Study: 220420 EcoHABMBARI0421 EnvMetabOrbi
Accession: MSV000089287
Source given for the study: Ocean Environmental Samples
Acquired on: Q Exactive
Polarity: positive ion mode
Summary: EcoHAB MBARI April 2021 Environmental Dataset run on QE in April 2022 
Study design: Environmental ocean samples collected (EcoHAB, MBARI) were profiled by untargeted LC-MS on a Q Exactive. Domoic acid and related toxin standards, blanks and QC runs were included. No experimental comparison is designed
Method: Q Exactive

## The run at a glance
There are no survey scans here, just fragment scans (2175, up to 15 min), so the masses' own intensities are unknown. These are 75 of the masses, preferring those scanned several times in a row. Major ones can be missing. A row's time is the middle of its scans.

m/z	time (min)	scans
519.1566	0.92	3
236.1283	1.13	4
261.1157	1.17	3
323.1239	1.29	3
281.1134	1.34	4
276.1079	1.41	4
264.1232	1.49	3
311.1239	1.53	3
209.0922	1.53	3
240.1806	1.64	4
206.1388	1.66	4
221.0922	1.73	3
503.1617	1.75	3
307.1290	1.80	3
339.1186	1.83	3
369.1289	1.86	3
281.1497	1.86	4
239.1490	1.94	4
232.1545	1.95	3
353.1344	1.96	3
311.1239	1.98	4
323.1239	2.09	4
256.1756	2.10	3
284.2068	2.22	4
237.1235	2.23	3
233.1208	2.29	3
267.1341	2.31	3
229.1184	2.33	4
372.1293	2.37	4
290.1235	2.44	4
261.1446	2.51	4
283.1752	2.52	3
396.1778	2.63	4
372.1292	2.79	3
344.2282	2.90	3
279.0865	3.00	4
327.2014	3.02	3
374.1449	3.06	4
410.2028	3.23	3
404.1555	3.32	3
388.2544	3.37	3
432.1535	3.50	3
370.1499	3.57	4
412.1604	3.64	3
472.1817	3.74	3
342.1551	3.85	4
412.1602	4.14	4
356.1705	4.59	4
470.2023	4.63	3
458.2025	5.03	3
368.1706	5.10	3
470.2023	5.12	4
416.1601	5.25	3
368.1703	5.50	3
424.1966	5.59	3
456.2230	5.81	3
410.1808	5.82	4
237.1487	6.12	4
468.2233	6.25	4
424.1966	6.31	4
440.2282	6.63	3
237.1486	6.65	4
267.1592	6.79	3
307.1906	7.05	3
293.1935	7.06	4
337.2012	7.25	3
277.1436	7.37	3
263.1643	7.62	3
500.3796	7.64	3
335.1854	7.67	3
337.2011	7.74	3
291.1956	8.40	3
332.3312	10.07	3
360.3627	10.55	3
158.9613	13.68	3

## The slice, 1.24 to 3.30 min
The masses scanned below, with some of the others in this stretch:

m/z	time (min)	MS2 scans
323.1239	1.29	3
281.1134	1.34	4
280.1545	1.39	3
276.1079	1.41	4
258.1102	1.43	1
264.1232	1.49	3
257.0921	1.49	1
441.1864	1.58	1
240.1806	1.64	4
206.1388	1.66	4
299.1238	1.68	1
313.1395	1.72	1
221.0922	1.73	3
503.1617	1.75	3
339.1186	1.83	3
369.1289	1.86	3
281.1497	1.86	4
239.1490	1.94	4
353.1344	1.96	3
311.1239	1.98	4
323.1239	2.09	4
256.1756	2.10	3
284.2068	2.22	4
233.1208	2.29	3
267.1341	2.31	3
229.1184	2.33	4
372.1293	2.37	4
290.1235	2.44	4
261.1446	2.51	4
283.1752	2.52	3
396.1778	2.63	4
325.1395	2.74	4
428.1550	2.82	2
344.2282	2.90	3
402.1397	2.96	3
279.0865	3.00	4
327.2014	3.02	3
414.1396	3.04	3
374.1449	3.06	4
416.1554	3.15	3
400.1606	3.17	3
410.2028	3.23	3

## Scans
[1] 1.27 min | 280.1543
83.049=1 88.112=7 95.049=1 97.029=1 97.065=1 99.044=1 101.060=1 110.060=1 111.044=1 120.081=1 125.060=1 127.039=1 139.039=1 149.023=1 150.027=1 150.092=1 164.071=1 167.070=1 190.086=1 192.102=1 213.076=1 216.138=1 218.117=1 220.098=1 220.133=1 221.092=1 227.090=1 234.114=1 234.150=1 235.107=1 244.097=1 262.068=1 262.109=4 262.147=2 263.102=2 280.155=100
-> Composition C15H22NO4+; not identified further.
Annotated peaks: m/z 280.155 C15H22NO4+ precursor | m/z 234.150 C14H20NO2+ (loss of CH2O2) | m/z 220.133 C13H18NO2+ (loss of C2H4O2) | m/z 218.117 C13H16NO2+ (loss of C2H6O2) | m/z 216.138 C14H18NO+ (loss of CH2O2 + H2O) | m/z 192.102 C11H14NO2+ (loss of C4H8O2) | m/z 190.086 C11H12NO2+ (loss of C4H10O2) | m/z 167.070 C9H11O3+ (loss of C6H11NO) | m/z 164.071 C9H10NO2+ (loss of C6H12O2) | m/z 150.092 C9H12NO+ (loss of C6H10O3) | m/z 149.023 C8H5O3+ (loss of C7H17NO) | m/z 139.039 C7H7O3+ (loss of C8H15NO) | m/z 127.039 C6H7O3+ (loss of C9H15NO) | m/z 125.060 C7H9O2+ (loss of C8H13NO2) | m/z 120.081 C8H10N+ (loss of C7H12O4) | m/z 111.044 C6H7O2+ (loss of C9H15NO2) | m/z 110.060 C6H8NO+ (loss of C9H14O3) | m/z 101.060 C5H9O2+ (loss of C10H13NO2) | m/z 99.044 C5H7O2+ (loss of C10H15NO2) | m/z 97.065 C6H9O+ (loss of C9H13NO3) | m/z 97.029 C5H5O2+ (loss of C10H17NO2) | m/z 95.049 C6H7O+ (loss of C9H15NO3) | m/z 88.112 C5H14N+ (loss of C10H8O4) | m/z 83.049 C5H7O+ (loss of C10H15NO3)

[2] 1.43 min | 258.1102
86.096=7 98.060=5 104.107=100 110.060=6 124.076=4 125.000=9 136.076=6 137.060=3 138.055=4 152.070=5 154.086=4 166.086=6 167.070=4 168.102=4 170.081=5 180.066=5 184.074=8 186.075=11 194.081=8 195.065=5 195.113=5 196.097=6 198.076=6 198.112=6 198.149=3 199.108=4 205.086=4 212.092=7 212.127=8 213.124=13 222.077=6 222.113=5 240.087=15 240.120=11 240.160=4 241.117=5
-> Composition C8H21NO6P+; not identified further.
Annotated peaks: m/z 184.074 C5H15NO4P+ (loss of C3H6O2) | m/z 170.081 C8H12NO3+ | m/z 154.086 C8H12NO2+ | m/z 152.070 C8H10NO2+ | m/z 136.076 C8H10NO+ | m/z 125.000 C2H6O4P+ (loss of C6H15NO2) | m/z 124.076 C7H10NO+ | m/z 110.060 C6H8NO+ | m/z 104.107 C5H14NO+ (loss of C3H7O5P) | m/z 98.060 C5H8NO+ | m/z 86.096 C5H12N+ (loss of C3H9O6P)

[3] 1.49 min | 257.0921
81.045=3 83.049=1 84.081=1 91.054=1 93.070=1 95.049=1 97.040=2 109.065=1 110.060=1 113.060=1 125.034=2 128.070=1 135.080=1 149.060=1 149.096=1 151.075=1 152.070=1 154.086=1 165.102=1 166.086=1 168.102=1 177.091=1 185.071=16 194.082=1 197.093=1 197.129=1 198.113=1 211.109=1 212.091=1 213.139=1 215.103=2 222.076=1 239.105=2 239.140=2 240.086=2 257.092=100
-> Ion formula probably C14H13N2O3+.
Annotated peaks: m/z 257.092 C14H13N2O3+ precursor | m/z 185.071 C11H9N2O+ (loss of C3H4O2) | m/z 152.070 C8H10NO2+ (loss of C6H3NO) | m/z 149.060 C9H9O2+ (loss of C5H4N2O) | m/z 125.034 C5H5N2O2+ (loss of C9H8O) | m/z 113.060 C6H9O2+ (loss of C8H4N2O) | m/z 110.060 C6H8NO+ (loss of C8H5NO2) | m/z 109.065 C7H9O+ (loss of C7H4N2O2) | m/z 97.040 C4H5N2O+ (loss of C10H8O2) | m/z 95.049 C6H7O+ (loss of C8H6N2O2) | m/z 93.070 C7H9+ (loss of C7H4N2O3) | m/z 91.054 C7H7+ (loss of C7H6N2O3) | m/z 81.045 C4H5N2+ (loss of C10H8O3)

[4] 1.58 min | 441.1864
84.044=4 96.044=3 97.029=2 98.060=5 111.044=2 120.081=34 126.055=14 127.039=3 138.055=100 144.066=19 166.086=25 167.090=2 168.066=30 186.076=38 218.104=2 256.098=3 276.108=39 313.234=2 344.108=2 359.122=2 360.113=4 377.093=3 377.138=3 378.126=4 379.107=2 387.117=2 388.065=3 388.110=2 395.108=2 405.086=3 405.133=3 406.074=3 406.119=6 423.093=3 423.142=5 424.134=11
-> Likely formula C20H28N2O9 ([M+H]+, ion C20H29N2O9+).
Annotated peaks: m/z 276.108 C11H18NO7+ (loss of C9H11NO2) | m/z 186.076 C8H12NO4+ | m/z 168.066 C8H10NO3+ | m/z 166.086 C9H12NO2+ | m/z 144.066 C6H10NO3+ | m/z 138.055 C7H8NO2+ | m/z 126.055 C6H8NO2+ | m/z 120.081 C8H10N+ | m/z 98.060 C5H8NO+

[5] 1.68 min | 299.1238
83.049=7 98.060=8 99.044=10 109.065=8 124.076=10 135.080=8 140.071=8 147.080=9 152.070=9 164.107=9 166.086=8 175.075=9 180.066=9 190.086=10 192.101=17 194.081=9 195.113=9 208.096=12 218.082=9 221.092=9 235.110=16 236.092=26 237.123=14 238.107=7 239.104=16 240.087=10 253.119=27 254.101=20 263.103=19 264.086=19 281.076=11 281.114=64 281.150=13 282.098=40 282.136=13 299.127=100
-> Precursor loses NH3 to 282.098, H2O to 281.114, H2O + NH3 to 264.086, CH2O2 to 253.119. Ranked ion formulas (unconfirmed): C13H19N2O6+ 0.92. If right, neutral C13H18N2O6, [M+H]+. If C13H19N2O6+: assigned ions: 282.098 C13H16NO6+, 281.114 C13H17N2O5+, 264.086 C13H14NO5+, 263.103 C13H15N2O4+, 253.119 C12H17N2O4+, 240.087 C11H14NO5+, 239.104 C11H15N2O4+, 238.107 C12H16NO4+, 237.123 C12H17N2O3+, 236.092 C12H14NO4+, 221.092 C11H13N2O3+, 218.082 C12H12NO3+, 208.096 C11H14NO3+, 195.113 C10H15N2O2+, 194.081 C10H12NO3+, 192.101 C11H14NO2+, 190.086 C11H12NO2+, 180.066 C9H10NO3+, 175.075 C11H11O2+, 166.086 C9H12NO2+, 164.107 C10H14NO+, 152.070 C8H10NO2+, 147.080 C10H11O+, 140.071 C7H10NO2+, 135.080 C9H11O+, 124.076 C7H10NO+, 109.065 C7H9O+, 99.044 C5H7O2+, 98.060 C5H8NO+, 83.049 C5H7O+. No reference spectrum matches.

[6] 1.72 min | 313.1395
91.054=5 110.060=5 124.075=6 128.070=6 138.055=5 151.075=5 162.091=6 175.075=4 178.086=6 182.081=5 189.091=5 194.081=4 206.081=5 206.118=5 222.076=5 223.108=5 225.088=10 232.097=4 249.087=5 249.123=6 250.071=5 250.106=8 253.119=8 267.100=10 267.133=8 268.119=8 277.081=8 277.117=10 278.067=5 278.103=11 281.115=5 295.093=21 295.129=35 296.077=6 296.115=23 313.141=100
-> Composition C14H21N2O6+; not identified further.
Annotated peaks: m/z 313.141 C14H21N2O6+ precursor | m/z 295.129 C14H19N2O5+ (loss of H2O) | m/z 278.103 C14H16NO5+ (loss of H2O + NH3) | m/z 268.119 C13H18NO5+ (loss of CH3NO) | m/z 267.133 C13H19N2O4+ (loss of CH2O2) | m/z 253.119 C12H17N2O4+ (loss of C2H4O2) | m/z 250.071 C12H12NO5+ | m/z 249.123 C13H17N2O3+ (loss of CH2O2 + H2O) | m/z 249.087 C12H13N2O4+ | m/z 232.097 C13H14NO3+ | m/z 225.088 C10H13N2O4+ (loss of C4H8O2) | m/z 223.108 C11H15N2O3+ (loss of C3H6O3) | m/z 222.076 C11H12NO4+ (loss of C3H9NO2) | m/z 206.118 C12H16NO2+ (loss of C2H5NO4) | m/z 206.081 C11H12NO3+ (loss of C3H9NO3) | m/z 194.081 C10H12NO3+ (loss of C4H9NO3) | m/z 189.091 C12H13O2+ (loss of C2H8N2O4) | m/z 182.081 C9H12NO3+ (loss of C5H9NO3) | m/z 178.086 C10H12NO2+ (loss of C4H9NO4) | m/z 175.075 C11H11O2+ (loss of C3H10N2O4) | m/z 162.091 C10H12NO+ (loss of C4H9NO5) | m/z 151.075 C9H11O2+ (loss of C5H10N2O4) | m/z 138.055 C7H8NO2+ (loss of C7H13NO4) | m/z 128.070 C6H10NO2+ (loss of C8H11NO4) | m/z 124.075 C7H10NO+ (loss of C7H11NO5) | m/z 110.060 C6H8NO+ | m/z 91.054 C7H7+

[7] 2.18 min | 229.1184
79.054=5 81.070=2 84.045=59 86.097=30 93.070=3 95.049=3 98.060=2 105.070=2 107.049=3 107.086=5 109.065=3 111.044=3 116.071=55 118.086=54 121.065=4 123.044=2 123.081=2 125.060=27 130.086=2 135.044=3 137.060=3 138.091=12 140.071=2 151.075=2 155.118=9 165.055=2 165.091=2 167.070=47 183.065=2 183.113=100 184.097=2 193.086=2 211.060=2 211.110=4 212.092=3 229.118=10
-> [M+H]+ of C10H16N2O4; a weak lead is Pyroglutamylvaline, CC(C)C(NC(=O)C1CCC(=O)N1)C(=O)O or something close to it. Likely class: Carboxylic acids and derivatives.
Annotated peaks: m/z 229.118 C10H17N2O4+ precursor | m/z 183.113 C9H15N2O2+ (loss of CH2O2) | m/z 167.070 C9H11O3+ (loss of CH6N2O) | m/z 155.118 C8H15N2O+ (loss of C2H2O3) | m/z 138.091 C8H12NO+ (loss of C2H5NO3) | m/z 125.060 C7H9O2+ (loss of C3H8N2O2) | m/z 118.086 C5H12NO2+ (loss of C5H5NO2) | m/z 116.071 C5H10NO2+ (loss of C5H7NO2) | m/z 107.086 C8H11+ (loss of C2H6N2O4) | m/z 86.097 C5H12N+ (loss of C5H5NO4) | m/z 84.045 C4H6NO+ (loss of C6H11NO3) | m/z 79.054 C6H7+ (loss of C4H10N2O4)

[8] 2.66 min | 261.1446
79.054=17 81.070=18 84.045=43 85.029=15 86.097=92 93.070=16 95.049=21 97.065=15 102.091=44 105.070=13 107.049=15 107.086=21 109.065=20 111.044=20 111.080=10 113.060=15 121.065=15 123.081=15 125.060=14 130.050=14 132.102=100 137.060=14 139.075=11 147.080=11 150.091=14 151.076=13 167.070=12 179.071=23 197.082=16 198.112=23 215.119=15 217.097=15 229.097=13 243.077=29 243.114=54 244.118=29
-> [M+H]+ of C11H20N2O5; a weak lead is gamma-Glutamylleucine, CC(C)CC(NC(=O)CCC(N)C(=O)O)C(=O)O or something close to it. Likely class: Carboxylic acids and derivatives.
Annotated peaks: m/z 244.118 C11H18NO5+ (loss of NH3) | m/z 198.112 C10H16NO3+ (loss of CH5NO2) | m/z 197.082 C10H13O4+ | m/z 179.071 C10H11O3+ | m/z 167.070 C9H11O3+ | m/z 151.076 C9H11O2+ | m/z 150.091 C9H12NO+ | m/z 147.080 C10H11O+ | m/z 139.075 C8H11O2+ (loss of C3H10N2O3) | m/z 137.060 C8H9O2+ | m/z 132.102 C6H14NO2+ (loss of C5H7NO3) | m/z 130.050 C5H8NO3+ (loss of C6H13NO2) | m/z 125.060 C7H9O2+ (loss of C4H12N2O3) | m/z 123.081 C8H11O+ (loss of C3H10N2O4) | m/z 121.065 C8H9O+ | m/z 113.060 C6H9O2+ (loss of C5H12N2O3) | m/z 111.080 C7H11O+ (loss of C4H10N2O4) | m/z 111.044 C6H7O2+ (loss of C5H14N2O3) | m/z 109.065 C7H9O+ (loss of C4H12N2O4) | m/z 107.086 C8H11+ (loss of C3H10N2O5) | m/z 107.049 C7H7O+ | m/z 105.070 C8H9+ | m/z 102.091 C5H12NO+ (loss of C6H9NO4) | m/z 97.065 C6H9O+ (loss of C5H12N2O4) | m/z 95.049 C6H7O+ (loss of C5H14N2O4) | m/z 93.070 C7H9+ (loss of C4H12N2O5) | m/z 86.097 C5H12N+ (loss of C6H9NO5) | m/z 85.029 C4H5O2+ (loss of C7H16N2O3) | m/z 84.045 C4H6NO+ (loss of C7H15NO4) | m/z 81.070 C6H9+ (loss of C5H12N2O5) | m/z 79.054 C6H7+ (loss of C5H14N2O5)
Chance of each structure for C11H20N2O5 [M+H]+: gamma-Glutamylleucine, CC(C)CC(NC(=O)CCC(N)C(=O)O)C(=O)O, p=0.24 | gamma-Glu-Ile, CCC(C)C(NC(=O)CCC(N)C(=O)O)C(=O)O, p=0.10 | 2-[[(4S)-4-amino-4-carboxybutanoyl]amino]hexanoic acid, CCCCC(NC(=O)CCC(N)C(=O)O)C(=O)O, p=0.05 | not listed, p=0.61

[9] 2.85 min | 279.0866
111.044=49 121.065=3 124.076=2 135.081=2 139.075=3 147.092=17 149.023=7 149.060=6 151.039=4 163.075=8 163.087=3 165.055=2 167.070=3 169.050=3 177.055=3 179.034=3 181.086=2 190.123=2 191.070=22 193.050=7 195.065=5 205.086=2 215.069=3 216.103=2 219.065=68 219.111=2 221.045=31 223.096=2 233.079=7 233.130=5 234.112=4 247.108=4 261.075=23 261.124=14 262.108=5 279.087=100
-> Ion formula probably C14H15O6+.
Annotated peaks: m/z 279.087 C14H15O6+ precursor | m/z 261.075 C14H13O5+ (loss of H2O) | m/z 221.045 C11H9O5+ (loss of C3H6O) | m/z 219.065 C12H11O4+ (loss of C2H4O2) | m/z 195.065 C10H11O4+ (loss of C4H4O2) | m/z 193.050 C10H9O4+ (loss of C4H6O2) | m/z 191.070 C11H11O3+ (loss of C3H4O3) | m/z 179.034 C9H7O4+ (loss of C5H8O2) | m/z 169.050 C8H9O4+ (loss of C6H6O2) | m/z 163.075 C10H11O2+ (loss of C4H4O4) | m/z 151.039 C8H7O3+ (loss of C6H8O3) | m/z 149.060 C9H9O2+ (loss of C5H6O4) | m/z 149.023 C8H5O3+ (loss of C6H10O3) | m/z 139.075 C8H11O2+ (loss of C6H4O4) | m/z 121.065 C8H9O+ (loss of C6H6O5) | m/z 111.044 C6H7O2+ (loss of C8H8O4)

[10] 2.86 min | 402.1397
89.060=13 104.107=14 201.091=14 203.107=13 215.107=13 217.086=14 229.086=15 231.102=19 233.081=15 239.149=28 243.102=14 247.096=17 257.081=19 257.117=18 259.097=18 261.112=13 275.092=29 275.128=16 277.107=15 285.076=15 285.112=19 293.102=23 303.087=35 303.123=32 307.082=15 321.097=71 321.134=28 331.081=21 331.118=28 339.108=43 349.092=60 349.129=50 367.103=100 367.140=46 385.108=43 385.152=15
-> Likely formula C17H20O10 ([M+NH4]+, ion C17H24NO10+).
Annotated peaks: m/z 367.103 C17H19O9+ (loss of H2O + NH3) | m/z 349.092 C17H17O8+ (loss of 2 H2O + NH3) | m/z 339.108 C16H19O8+ (loss of CH5NO2) | m/z 331.081 C17H15O7+ | m/z 321.097 C16H17O7+ | m/z 307.082 C15H15O7+ | m/z 303.087 C16H15O6+ | m/z 293.102 C15H17O6+ (loss of C2H7NO4) | m/z 285.076 C16H13O5+ | m/z 277.107 C15H17O5+ (loss of C2H7NO5) | m/z 275.128 C16H19O4+ (loss of CH5NO6) | m/z 275.092 C15H15O5+ | m/z 261.112 C15H17O4+ (loss of C2H7NO6) | m/z 259.097 C15H15O4+ | m/z 257.117 C16H17O3+ | m/z 257.081 C15H13O4+ | m/z 247.096 C14H15O4+ (loss of C3H9NO6) | m/z 243.102 C15H15O3+ | m/z 233.081 C13H13O4+ (loss of C4H11NO6) | m/z 231.102 C14H15O3+ (loss of C3H9NO7) | m/z 229.086 C14H13O3+ | m/z 217.086 C13H13O3+ (loss of C4H11NO7) | m/z 215.107 C14H15O2+ (loss of C3H9NO8) | m/z 203.107 C13H15O2+ (loss of C4H9NO8) | m/z 201.091 C13H13O2+ | m/z 89.060 C4H9O2+

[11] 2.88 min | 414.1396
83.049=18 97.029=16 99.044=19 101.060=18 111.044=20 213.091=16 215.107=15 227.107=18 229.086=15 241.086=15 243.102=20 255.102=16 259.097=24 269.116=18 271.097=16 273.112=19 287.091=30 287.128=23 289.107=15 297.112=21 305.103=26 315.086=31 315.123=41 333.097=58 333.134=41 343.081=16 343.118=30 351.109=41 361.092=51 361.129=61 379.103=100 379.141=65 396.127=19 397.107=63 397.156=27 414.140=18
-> Likely formula C18H20O10 ([M+NH4]+, ion C18H24NO10+).
Annotated peaks: m/z 414.140 C18H24NO10+ precursor | m/z 379.103 C18H19O9+ (loss of H2O + NH3) | m/z 361.092 C18H17O8+ (loss of 2 H2O + NH3) | m/z 343.081 C18H15O7+ | m/z 333.097 C17H17O7+ | m/z 315.086 C17H15O6+ | m/z 305.103 C16H17O6+ (loss of C2H7NO4) | m/z 289.107 C16H17O5+ (loss of C2H7NO5) | m/z 287.128 C17H19O4+ (loss of CH5NO6) | m/z 287.091 C16H15O5+ | m/z 273.112 C16H17O4+ (loss of C2H7NO6) | m/z 271.097 C16H15O4+ | m/z 259.097 C15H15O4+ (loss of C3H9NO6) | m/z 255.102 C16H15O3+ | m/z 243.102 C15H15O3+ (loss of C3H9NO7) | m/z 241.086 C15H13O3+ | m/z 229.086 C14H13O3+ (loss of C4H11NO7) | m/z 227.107 C15H15O2+ (loss of C3H9NO8) | m/z 215.107 C14H15O2+ (loss of C4H9NO8) | m/z 213.091 C14H13O2+ | m/z 111.044 C6H7O2+ | m/z 101.060 C5H9O2+ | m/z 99.044 C5H7O2+ | m/z 97.029 C5H5O2+ | m/z 83.049 C5H7O+

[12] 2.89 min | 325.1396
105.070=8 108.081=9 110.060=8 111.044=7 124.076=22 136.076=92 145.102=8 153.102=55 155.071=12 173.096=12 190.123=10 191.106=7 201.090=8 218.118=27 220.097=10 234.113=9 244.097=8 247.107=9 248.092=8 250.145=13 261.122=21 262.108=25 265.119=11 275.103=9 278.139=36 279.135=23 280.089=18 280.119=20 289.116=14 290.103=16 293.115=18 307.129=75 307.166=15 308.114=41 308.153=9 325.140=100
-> Composition C15H21N2O6+; not identified further.
Annotated peaks: m/z 325.140 C15H21N2O6+ precursor | m/z 308.114 C15H18NO6+ (loss of NH3) | m/z 307.129 C15H19N2O5+ (loss of H2O) | m/z 290.103 C15H16NO5+ (loss of H2O + NH3) | m/z 280.119 C14H18NO5+ (loss of CH3NO) | m/z 279.135 C14H19N2O4+ (loss of CH2O2) | m/z 275.103 C14H15N2O4+ | m/z 265.119 C13H17N2O4+ (loss of C2H4O2) | m/z 262.108 C14H16NO4+ (loss of CH5NO2) | m/z 250.145 C14H20NO3+ (loss of CHNO3) | m/z 248.092 C13H14NO4+ (loss of C2H7NO2) | m/z 247.107 C13H15N2O3+ (loss of C2H6O3) | m/z 244.097 C14H14NO3+ | m/z 234.113 C13H16NO3+ (loss of C2H5NO3) | m/z 220.097 C12H14NO3+ (loss of C3H7NO3) | m/z 218.118 C13H16NO2+ (loss of C2H5NO4) | m/z 201.090 C13H13O2+ (loss of C2H8N2O4) | m/z 191.106 C12H15O2+ (loss of C3H6N2O4) | m/z 190.123 C12H16NO+ (loss of C3H5NO5) | m/z 173.096 C12H13O+ (loss of C3H8N2O5) | m/z 155.071 C8H11O3+ (loss of C7H10N2O3) | m/z 153.102 C8H13N2O+ (loss of C7H8O5) | m/z 145.102 C11H13+ (loss of C4H8N2O6) | m/z 136.076 C8H10NO+ (loss of C7H11NO5) | m/z 124.076 C7H10NO+ | m/z 111.044 C6H7O2+ | m/z 110.060 C6H8NO+ | m/z 108.081 C7H10N+ | m/z 105.070 C8H9+

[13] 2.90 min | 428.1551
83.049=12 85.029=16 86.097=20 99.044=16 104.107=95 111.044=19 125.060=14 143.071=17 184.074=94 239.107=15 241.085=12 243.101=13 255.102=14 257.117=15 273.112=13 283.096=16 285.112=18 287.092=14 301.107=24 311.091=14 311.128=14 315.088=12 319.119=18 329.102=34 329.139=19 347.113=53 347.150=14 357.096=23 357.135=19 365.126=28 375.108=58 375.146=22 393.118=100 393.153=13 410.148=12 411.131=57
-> Formula only (level 4): ion C19H26NO10+; adduct uncertain.
Annotated peaks: m/z 393.118 C19H21O9+ (loss of H2O + NH3) | m/z 375.108 C19H19O8+ (loss of 2 H2O + NH3) | m/z 347.113 C18H19O7+ | m/z 329.102 C18H17O6+ | m/z 319.119 C17H19O6+ (loss of C2H7NO4) | m/z 311.091 C18H15O5+ | m/z 301.107 C17H17O5+ | m/z 287.092 C16H15O5+ | m/z 285.112 C17H17O4+ | m/z 283.096 C17H15O4+ | m/z 273.112 C16H17O4+ (loss of C3H9NO6) | m/z 257.117 C16H17O3+ (loss of C3H9NO7) | m/z 255.102 C16H15O3+ | m/z 243.101 C15H15O3+ (loss of C4H11NO7) | m/z 239.107 C16H15O2+ | m/z 143.071 C7H11O3+ | m/z 125.060 C7H9O2+ | m/z 111.044 C6H7O2+ | m/z 99.044 C5H7O2+ | m/z 85.029 C4H5O2+ | m/z 83.049 C5H7O+

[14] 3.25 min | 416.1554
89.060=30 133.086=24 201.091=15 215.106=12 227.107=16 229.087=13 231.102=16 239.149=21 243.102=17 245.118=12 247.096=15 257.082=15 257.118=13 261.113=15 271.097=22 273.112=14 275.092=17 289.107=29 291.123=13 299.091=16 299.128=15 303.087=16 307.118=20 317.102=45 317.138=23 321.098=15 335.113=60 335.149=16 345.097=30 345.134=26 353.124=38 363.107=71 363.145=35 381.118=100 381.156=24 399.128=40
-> Likely formula C18H22O10 ([M+NH4]+, ion C18H26NO10+).
Annotated peaks: m/z 381.118 C18H21O9+ (loss of H2O + NH3) | m/z 363.107 C18H19O8+ (loss of 2 H2O + NH3) | m/z 353.124 C17H21O8+ (loss of CH5NO2) | m/z 345.097 C18H17O7+ | m/z 335.113 C17H19O7+ | m/z 321.098 C16H17O7+ | m/z 317.102 C17H17O6+ | m/z 307.118 C16H19O6+ (loss of C2H7NO4) | m/z 303.087 C16H15O6+ | m/z 299.091 C17H15O5+ | m/z 291.123 C16H19O5+ (loss of C2H7NO5) | m/z 289.107 C16H17O5+ | m/z 275.092 C15H15O5+ | m/z 273.112 C16H17O4+ | m/z 271.097 C16H15O4+ | m/z 261.113 C15H17O4+ (loss of C3H9NO6) | m/z 257.118 C16H17O3+ | m/z 257.082 C15H13O4+ | m/z 247.096 C14H15O4+ (loss of C4H11NO6) | m/z 245.118 C15H17O3+ (loss of C3H9NO7) | m/z 243.102 C15H15O3+ | m/z 231.102 C14H15O3+ (loss of C4H11NO7) | m/z 227.107 C15H15O2+ | m/z 215.106 C14H15O2+ | m/z 201.091 C13H13O2+ | m/z 133.086 C6H13O3+ | m/z 89.060 C4H9O2+

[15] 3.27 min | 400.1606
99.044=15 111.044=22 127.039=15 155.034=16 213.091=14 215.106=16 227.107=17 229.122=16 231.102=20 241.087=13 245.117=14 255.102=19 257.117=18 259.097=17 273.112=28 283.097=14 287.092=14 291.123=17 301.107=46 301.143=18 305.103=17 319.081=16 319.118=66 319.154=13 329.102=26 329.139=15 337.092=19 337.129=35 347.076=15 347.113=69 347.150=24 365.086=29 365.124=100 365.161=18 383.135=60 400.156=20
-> Likely formula C18H22O9 ([M+NH4]+, ion C18H26NO9+).
Annotated peaks: m/z 400.156 C18H26NO9+ precursor | m/z 365.124 C18H21O8+ (loss of H2O + NH3) | m/z 347.113 C18H19O7+ (loss of 2 H2O + NH3) | m/z 337.129 C17H21O7+ (loss of CH5NO2) | m/z 337.092 C16H17O8+ | m/z 329.102 C18H17O6+ | m/z 319.118 C17H19O6+ | m/z 319.081 C16H15O7+ | m/z 305.103 C16H17O6+ | m/z 301.107 C17H17O5+ | m/z 291.123 C16H19O5+ (loss of C2H7NO4) | m/z 287.092 C16H15O5+ | m/z 283.097 C17H15O4+ | m/z 273.112 C16H17O4+ | m/z 259.097 C15H15O4+ | m/z 257.117 C16H17O3+ | m/z 255.102 C16H15O3+ | m/z 245.117 C15H17O3+ (loss of C3H9NO6) | m/z 241.087 C15H13O3+ | m/z 231.102 C14H15O3+ (loss of C4H11NO6) | m/z 229.122 C15H17O2+ (loss of C3H9NO7) | m/z 227.107 C15H15O2+ | m/z 215.106 C14H15O2+ (loss of C4H11NO7) | m/z 213.091 C14H13O2+ | m/z 155.034 C7H7O4+ | m/z 127.039 C6H7O3+ | m/z 111.044 C6H7O2+ | m/z 99.044 C5H7O2+

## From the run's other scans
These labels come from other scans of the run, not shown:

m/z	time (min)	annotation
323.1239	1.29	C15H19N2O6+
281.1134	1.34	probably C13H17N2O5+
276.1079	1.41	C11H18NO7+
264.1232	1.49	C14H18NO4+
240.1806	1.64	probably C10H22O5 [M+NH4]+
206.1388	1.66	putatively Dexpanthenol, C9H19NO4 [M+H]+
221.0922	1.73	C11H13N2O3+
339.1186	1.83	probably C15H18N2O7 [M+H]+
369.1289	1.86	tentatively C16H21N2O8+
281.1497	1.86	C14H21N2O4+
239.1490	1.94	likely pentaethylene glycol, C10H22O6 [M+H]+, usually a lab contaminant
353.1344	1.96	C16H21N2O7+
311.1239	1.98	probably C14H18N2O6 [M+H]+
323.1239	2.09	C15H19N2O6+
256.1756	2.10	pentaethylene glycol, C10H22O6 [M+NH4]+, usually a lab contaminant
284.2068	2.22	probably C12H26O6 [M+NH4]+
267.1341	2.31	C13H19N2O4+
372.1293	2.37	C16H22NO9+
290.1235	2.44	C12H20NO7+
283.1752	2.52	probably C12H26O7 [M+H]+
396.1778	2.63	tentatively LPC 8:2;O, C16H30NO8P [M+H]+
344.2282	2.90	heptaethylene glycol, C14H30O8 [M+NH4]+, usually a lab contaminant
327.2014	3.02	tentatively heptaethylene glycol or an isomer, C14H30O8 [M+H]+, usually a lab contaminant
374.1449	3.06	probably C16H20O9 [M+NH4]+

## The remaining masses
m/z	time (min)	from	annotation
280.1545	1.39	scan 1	C15H22NO4+
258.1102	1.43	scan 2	C8H21NO6P+
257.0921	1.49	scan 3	tentatively C14H13N2O3+
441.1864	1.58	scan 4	probably C20H28N2O9 [M+H]+
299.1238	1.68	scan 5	no label
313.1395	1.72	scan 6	C14H21N2O6+
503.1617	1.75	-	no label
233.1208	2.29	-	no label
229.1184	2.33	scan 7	tentatively Pyroglutamylvaline or an isomer, C10H16N2O4 [M+H]+
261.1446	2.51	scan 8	tentatively gamma-Glutamylleucine or an isomer, C11H20N2O5 [M+H]+
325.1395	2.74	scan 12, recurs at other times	C15H21N2O6+ (perhaps background, or a peak's tail)
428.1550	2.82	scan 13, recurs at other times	C19H26NO10+ (perhaps background, or a peak's tail)
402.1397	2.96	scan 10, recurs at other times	probably C17H20O10 [M+NH4]+ (perhaps background, or a peak's tail)
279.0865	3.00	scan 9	tentatively C14H15O6+
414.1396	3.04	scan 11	probably C18H20O10 [M+NH4]+
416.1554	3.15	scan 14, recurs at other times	probably C18H22O10 [M+NH4]+ (perhaps background, or a peak's tail)
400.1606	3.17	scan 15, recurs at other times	probably C18H22O9 [M+NH4]+ (perhaps background, or a peak's tail)
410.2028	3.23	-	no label